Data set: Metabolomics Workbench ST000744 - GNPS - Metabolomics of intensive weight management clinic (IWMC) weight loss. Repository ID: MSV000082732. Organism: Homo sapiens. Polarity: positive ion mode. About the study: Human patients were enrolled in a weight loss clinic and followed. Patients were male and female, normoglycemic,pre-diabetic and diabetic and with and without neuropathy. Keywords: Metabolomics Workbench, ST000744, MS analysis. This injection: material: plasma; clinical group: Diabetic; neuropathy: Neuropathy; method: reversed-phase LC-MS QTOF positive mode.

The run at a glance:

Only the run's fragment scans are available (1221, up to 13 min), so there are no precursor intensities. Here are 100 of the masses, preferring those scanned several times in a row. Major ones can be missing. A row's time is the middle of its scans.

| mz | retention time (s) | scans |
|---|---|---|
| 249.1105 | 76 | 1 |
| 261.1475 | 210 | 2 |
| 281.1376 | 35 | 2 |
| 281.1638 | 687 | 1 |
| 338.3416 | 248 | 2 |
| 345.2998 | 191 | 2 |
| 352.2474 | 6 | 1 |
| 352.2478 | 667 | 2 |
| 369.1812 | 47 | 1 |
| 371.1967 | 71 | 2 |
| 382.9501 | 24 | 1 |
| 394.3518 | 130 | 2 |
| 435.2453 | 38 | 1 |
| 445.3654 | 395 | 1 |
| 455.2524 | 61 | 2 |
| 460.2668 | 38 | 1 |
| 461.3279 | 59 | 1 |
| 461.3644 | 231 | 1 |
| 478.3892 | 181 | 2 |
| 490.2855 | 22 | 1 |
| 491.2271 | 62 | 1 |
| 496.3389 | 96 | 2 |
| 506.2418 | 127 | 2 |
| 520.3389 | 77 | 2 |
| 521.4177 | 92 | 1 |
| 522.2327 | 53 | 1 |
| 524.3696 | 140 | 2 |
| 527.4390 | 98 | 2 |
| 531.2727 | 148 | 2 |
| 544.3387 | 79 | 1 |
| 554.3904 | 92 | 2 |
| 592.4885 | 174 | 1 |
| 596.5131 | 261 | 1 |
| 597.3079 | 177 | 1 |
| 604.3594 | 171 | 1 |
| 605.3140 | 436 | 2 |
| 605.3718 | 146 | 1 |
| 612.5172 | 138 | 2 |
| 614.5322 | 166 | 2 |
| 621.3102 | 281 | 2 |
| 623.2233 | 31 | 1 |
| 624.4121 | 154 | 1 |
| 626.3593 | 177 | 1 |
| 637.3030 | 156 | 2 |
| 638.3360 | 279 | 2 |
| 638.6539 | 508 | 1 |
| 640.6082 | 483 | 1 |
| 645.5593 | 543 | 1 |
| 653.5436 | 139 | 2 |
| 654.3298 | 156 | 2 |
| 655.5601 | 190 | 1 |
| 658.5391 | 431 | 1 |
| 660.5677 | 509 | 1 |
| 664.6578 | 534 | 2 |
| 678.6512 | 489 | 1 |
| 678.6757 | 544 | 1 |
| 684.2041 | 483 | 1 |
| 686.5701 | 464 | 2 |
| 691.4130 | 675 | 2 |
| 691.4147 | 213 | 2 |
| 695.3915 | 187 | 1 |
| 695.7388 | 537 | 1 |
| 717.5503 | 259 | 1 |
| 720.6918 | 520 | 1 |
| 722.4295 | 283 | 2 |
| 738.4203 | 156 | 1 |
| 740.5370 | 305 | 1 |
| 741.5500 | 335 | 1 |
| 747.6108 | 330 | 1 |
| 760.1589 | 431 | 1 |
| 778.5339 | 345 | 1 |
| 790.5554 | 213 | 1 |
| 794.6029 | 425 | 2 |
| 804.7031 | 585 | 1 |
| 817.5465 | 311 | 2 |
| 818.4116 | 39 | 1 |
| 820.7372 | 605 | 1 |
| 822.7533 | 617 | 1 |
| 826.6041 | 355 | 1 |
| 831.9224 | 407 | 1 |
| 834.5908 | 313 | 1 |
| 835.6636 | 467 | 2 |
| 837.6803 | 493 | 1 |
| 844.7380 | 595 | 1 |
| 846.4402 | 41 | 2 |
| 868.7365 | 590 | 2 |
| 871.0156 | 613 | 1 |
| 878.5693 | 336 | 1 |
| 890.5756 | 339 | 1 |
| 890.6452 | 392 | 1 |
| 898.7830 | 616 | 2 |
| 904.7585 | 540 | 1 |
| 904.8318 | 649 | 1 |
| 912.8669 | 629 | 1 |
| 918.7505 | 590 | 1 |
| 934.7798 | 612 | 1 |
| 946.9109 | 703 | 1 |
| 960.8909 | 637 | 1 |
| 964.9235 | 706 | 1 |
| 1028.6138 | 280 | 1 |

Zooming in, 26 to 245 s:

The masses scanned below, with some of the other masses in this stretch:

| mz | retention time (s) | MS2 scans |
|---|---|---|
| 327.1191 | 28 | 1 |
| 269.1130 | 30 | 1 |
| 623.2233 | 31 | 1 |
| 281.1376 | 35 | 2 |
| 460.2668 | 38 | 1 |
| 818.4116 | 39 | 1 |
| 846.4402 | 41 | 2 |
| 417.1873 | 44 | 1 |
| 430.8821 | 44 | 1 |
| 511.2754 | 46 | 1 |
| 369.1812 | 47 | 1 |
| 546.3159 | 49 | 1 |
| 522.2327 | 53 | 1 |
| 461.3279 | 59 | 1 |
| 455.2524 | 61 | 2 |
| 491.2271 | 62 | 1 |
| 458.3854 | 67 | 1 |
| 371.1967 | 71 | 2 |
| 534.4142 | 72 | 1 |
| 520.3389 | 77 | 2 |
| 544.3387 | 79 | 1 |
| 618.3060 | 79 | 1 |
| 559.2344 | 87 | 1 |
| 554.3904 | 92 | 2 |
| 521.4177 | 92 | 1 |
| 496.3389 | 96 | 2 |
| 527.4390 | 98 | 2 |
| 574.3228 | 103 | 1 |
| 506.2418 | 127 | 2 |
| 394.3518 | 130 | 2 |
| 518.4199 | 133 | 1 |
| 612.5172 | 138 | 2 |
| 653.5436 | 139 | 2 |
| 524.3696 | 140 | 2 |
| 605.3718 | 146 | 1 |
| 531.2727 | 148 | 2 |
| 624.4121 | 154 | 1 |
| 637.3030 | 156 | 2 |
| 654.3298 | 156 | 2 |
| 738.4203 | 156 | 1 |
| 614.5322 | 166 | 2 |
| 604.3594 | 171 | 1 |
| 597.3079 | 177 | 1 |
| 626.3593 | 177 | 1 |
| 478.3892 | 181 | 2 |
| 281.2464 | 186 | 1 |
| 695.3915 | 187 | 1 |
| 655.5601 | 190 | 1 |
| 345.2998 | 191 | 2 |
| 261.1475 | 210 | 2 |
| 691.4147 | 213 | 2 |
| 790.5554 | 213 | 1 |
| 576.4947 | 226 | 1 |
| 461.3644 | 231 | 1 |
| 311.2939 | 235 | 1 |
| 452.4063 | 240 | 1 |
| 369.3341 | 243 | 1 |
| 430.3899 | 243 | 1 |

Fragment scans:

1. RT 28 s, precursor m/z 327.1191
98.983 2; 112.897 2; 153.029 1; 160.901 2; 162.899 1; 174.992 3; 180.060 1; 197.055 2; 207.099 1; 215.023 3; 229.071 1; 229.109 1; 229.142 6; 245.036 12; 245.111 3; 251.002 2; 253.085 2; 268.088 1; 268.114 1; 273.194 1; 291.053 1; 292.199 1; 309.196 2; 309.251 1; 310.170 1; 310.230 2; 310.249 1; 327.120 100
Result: Neutral losses: H3PO4 to 229.142. Small ions: 153.029 C6H5N2O3+.

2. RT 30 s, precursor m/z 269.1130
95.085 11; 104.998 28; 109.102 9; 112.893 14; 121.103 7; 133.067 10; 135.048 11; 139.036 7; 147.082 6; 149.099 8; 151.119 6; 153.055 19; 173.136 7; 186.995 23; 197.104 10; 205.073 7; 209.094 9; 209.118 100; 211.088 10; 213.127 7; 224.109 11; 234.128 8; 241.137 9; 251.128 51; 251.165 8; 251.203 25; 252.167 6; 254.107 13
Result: Small ions: 153.055 C8H9O3+, 109.102 C8H13+, 95.085 C7H11+.

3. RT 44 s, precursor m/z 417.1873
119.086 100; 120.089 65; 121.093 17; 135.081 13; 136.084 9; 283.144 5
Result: Small ions: 135.081 C9H11O+, 119.086 C9H11+.

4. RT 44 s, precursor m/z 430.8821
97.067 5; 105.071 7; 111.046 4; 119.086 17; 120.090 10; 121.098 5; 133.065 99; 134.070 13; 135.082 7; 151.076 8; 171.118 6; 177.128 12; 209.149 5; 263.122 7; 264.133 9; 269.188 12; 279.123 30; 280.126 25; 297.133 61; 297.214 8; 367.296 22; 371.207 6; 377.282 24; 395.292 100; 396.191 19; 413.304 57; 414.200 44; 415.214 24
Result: Small ions: 171.118 C13H15+, 151.076 C9H11O2+, 119.086 C9H11+, 105.071 C8H9+.

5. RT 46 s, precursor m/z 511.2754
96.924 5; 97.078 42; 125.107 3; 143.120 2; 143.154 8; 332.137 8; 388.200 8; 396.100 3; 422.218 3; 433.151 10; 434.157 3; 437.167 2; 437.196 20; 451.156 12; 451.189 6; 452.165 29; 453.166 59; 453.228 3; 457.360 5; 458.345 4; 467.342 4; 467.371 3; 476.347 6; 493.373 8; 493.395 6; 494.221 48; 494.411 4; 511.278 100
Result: Small ions: 143.154 C8H19N2+, 125.107 C7H13N2+.

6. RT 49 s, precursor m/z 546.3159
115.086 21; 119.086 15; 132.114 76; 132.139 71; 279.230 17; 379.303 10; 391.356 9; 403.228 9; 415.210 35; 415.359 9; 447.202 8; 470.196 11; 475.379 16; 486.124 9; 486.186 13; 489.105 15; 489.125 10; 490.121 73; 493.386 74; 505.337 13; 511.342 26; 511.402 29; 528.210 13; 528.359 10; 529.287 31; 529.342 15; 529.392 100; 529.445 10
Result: Small ions: 132.139 C7H18NO+, 132.114 C5H14N3O+, 119.086 C9H11+.

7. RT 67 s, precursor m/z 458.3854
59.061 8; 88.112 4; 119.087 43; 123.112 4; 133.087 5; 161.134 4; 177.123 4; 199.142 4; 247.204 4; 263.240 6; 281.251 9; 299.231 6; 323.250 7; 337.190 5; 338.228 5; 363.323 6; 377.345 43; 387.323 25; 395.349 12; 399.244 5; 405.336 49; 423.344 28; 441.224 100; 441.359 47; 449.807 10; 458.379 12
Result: Neutral losses: NH3 to 441.359. Small ions: 59.061 C2H7N2+.

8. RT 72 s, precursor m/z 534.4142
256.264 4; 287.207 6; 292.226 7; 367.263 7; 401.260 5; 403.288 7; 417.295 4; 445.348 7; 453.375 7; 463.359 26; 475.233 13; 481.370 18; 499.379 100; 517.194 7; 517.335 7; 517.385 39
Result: Ion formula probably C32H56NO5+.
Peak assignments: 256.264: C16H34NO+; 292.226: C18H30NO2+; 445.348: C32H45O+; 453.375: C31H49O2+; 463.359: C32H47O2+; 481.370: C32H49O3+ (2 H2O + NH3 lost); 499.379: C32H51O4+ (H2O + NH3 lost)

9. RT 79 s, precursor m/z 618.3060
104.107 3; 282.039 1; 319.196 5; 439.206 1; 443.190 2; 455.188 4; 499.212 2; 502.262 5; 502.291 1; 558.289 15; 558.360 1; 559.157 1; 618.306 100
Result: Neutral losses: C2H4O2 to 558.289. Small ions: 104.107 C5H14NO+. Often a marker: 104.107 (choline); isomers are possible.

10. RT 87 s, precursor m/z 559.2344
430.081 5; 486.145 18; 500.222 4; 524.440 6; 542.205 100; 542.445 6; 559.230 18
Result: Formula candidates: C30H35F3N2O3P+, score 0.12.

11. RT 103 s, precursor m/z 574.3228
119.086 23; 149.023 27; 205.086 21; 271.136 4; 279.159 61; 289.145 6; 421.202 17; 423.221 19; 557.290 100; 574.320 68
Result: Small ions: 119.086 C9H11+. Formula candidates: C25H52NO11S+, score 0.19.

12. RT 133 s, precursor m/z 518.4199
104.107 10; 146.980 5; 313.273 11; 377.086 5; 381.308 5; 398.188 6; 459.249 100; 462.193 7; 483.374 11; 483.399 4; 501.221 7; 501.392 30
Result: Ion formula probably C32H56NO4+.

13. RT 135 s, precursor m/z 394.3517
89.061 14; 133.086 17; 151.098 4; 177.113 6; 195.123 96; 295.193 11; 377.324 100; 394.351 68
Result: Likely formula C21H44O5 ([M+NH4]+, ion C21H48NO5+).
Structure candidates for C21H44O5 [M+NH4]+, most likely first: 2-[2-[2-(2-tridecoxyethoxy)ethoxy]ethoxy]ethanol, CCCCCCCCCCCCCOCCOCCOCCOCCO: 0.26; 2-[2-[2-[2-(11-methyldodecoxy)ethoxy]ethoxy]ethoxy]ethanol, CC(C)CCCCCCCCCCOCCOCCOCCOCCO: 0.03; something else: 0.71
Peak assignments: 195.123: C8H19O5+ (C13H29N lost); 394.351: C21H48NO5+ (precursor)

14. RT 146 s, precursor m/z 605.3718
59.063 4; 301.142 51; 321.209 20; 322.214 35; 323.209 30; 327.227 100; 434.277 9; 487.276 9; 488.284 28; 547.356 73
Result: Formula candidates: C32H53N4O5S+, score 0.14.

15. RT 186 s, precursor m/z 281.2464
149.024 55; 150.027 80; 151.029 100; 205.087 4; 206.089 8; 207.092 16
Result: Ion formula probably C18H33O2+. This ion alone may not settle the call. Much of the strong signal is not assigned to this ion.

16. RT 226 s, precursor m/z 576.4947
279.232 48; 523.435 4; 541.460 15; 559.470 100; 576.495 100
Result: Neutral losses: NH3 to 559.470, H2O + NH3 to 541.460. Formula candidates: C36H66NO4+, score 0.52; C31H66N3O6+, score 0.10. Top candidate: [M+NH4]+ of C36H62O4. Assuming C36H66NO4+: assigned ions: 559.470 C36H63O4+, 541.460 C36H61O3+, 279.232 C18H31O2+.

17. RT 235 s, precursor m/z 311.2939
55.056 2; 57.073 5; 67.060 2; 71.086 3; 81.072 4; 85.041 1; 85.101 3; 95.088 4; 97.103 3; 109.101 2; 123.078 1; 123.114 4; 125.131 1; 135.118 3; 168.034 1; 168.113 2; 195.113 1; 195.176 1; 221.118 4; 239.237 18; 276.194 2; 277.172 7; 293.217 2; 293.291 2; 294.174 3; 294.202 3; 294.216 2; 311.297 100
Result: The ion is C20H39O2+. A better scan would help confirm this.

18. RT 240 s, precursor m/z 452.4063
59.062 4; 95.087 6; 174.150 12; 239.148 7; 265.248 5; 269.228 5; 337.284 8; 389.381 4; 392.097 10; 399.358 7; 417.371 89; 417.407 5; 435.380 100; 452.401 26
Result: Neutral losses: NH3 to 435.380, H2O + NH3 to 417.371.

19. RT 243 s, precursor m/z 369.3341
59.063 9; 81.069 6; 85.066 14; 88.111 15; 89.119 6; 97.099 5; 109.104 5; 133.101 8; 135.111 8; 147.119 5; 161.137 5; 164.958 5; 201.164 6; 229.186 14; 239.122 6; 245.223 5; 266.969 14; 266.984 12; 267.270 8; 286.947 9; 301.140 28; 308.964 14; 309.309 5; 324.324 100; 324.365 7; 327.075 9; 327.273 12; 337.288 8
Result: Small ions: 133.101 C10H13+, 81.069 C6H9+.

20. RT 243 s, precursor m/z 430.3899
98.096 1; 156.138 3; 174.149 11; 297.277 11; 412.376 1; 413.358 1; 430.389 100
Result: Likely formula C25H51NO4 ([M+H]+, ion C25H52NO4+).
Structure candidates for C25H51NO4 [M+H]+, most likely first: CCCCCCCCCCCCCCCC(=O)OC(C)CN(CC(C)O)CC(C)O (in silico): 0.17; something else: 0.83
Peak assignments: 98.096: C6H12N+; 156.138: C9H18NO+; 174.149: C9H20NO2+; 430.389: C25H52NO4+ (precursor)

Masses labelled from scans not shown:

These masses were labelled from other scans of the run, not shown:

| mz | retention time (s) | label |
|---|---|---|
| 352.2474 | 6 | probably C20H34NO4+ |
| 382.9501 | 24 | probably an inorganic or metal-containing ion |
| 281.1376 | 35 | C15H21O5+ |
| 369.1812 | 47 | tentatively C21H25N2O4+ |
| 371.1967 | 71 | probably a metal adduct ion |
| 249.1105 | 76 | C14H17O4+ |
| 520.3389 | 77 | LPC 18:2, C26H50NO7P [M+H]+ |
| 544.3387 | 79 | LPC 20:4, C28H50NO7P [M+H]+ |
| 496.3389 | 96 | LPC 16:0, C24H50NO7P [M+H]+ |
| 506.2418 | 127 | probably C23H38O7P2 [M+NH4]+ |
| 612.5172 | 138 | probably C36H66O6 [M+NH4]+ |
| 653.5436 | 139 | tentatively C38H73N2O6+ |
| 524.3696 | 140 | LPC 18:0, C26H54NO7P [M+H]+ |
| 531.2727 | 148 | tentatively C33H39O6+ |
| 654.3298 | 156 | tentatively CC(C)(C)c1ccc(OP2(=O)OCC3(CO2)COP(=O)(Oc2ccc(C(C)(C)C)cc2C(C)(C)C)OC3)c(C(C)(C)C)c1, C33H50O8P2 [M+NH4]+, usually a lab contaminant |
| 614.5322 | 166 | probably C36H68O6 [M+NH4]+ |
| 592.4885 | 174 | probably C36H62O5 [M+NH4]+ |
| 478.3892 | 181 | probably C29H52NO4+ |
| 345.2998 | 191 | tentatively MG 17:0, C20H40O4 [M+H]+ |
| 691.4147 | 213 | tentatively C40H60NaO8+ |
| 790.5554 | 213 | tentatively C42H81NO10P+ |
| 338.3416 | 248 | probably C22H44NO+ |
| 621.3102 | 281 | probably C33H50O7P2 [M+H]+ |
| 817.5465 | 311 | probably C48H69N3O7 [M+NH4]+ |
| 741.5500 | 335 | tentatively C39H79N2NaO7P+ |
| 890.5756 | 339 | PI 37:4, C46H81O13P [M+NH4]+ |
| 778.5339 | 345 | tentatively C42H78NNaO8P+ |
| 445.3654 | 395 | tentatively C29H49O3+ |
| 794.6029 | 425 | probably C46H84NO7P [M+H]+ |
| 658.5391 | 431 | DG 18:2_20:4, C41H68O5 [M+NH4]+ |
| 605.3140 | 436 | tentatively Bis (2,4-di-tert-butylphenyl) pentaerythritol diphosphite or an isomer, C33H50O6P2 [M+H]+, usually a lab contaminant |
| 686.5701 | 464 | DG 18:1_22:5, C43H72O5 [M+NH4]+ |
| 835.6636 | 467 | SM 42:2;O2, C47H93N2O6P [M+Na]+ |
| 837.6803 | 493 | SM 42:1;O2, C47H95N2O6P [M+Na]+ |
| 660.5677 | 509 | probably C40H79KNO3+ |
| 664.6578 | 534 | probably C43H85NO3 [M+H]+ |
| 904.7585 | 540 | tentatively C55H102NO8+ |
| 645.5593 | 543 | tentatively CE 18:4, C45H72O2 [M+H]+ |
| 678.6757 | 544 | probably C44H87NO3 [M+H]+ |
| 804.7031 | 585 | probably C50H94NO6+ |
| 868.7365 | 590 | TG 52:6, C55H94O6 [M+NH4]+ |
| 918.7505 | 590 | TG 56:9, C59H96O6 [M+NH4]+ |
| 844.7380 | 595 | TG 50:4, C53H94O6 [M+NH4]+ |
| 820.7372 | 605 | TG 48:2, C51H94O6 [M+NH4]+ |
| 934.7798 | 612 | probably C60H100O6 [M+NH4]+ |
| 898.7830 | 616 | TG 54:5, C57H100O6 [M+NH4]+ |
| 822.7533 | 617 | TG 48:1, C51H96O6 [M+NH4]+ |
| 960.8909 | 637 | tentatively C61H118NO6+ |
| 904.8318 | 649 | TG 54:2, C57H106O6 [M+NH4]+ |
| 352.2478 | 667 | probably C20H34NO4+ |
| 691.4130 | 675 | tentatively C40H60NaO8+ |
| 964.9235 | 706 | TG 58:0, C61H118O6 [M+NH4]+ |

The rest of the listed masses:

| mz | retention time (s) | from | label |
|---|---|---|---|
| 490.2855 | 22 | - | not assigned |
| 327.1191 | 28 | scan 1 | not assigned |
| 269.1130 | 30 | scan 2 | not assigned |
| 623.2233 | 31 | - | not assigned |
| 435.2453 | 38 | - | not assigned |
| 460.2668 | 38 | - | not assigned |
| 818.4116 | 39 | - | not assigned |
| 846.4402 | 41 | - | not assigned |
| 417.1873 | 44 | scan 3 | not assigned |
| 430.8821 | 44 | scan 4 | not assigned |
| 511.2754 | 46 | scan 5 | not assigned |
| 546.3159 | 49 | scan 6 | not assigned |
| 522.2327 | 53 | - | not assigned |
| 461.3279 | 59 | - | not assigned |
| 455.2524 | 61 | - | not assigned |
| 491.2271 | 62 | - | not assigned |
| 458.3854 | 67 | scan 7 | not assigned |
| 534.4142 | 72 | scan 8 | tentatively C32H56NO5+ |
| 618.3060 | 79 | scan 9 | not assigned |
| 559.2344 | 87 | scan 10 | not assigned |
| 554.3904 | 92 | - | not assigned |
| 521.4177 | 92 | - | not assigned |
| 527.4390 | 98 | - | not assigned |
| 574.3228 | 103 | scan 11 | not assigned |
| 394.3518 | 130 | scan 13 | probably C21H44O5 [M+NH4]+, in a PEG-type series, so probably a contaminant |
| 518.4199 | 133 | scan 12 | tentatively C32H56NO4+ |
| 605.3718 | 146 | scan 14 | not assigned |
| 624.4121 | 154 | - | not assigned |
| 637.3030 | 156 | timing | probably [M+H]+ of the molecule that gives 654.3298 (C33H50O8P2), usually a lab contaminant |
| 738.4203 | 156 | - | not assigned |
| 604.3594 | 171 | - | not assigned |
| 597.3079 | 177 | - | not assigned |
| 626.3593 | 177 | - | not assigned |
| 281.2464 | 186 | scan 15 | tentatively C18H33O2+ (the spectrum may be mixed) |
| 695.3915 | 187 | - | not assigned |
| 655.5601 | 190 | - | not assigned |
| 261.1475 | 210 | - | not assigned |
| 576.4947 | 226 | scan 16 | not assigned |
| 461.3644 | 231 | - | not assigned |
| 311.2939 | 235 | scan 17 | probably C20H39O2+ |
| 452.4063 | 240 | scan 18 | not assigned |
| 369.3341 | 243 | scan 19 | not assigned |
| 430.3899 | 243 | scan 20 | probably C25H51NO4 [M+H]+ |
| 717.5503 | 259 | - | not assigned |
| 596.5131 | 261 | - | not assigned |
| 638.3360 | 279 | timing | probably [M+NH4]+ of the molecule that gives 621.3102 (C33H50O7P2) |
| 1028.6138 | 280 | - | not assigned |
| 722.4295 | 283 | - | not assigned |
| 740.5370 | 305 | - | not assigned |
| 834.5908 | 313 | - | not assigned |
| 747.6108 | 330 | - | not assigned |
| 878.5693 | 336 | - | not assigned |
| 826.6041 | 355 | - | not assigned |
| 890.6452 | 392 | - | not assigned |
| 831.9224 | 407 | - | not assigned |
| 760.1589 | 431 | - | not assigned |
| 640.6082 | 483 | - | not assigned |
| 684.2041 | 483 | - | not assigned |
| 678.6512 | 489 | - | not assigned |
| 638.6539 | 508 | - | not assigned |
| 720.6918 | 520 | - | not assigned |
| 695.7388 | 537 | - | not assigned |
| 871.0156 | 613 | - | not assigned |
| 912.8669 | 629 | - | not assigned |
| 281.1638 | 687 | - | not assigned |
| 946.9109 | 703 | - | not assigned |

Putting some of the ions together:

- At 156 s, 2 masses probably come from one molecule, tentatively CC(C)(C)c1ccc(OP2(=O)OCC3(CO2)COP(=O)(Oc2ccc(C(C)(C)C)cc2C(C)(C)C)OC3)c(C(C)(C)C)c1 (C33H50O8P2), usually a lab contaminant: 654.3298 [M+NH4]+ and 637.3030 [M+H]+.
- At 281 s, 2 masses probably come from one molecule, C33H50O7P2: 621.3102 [M+H]+ and 638.3360 [M+NH4]+.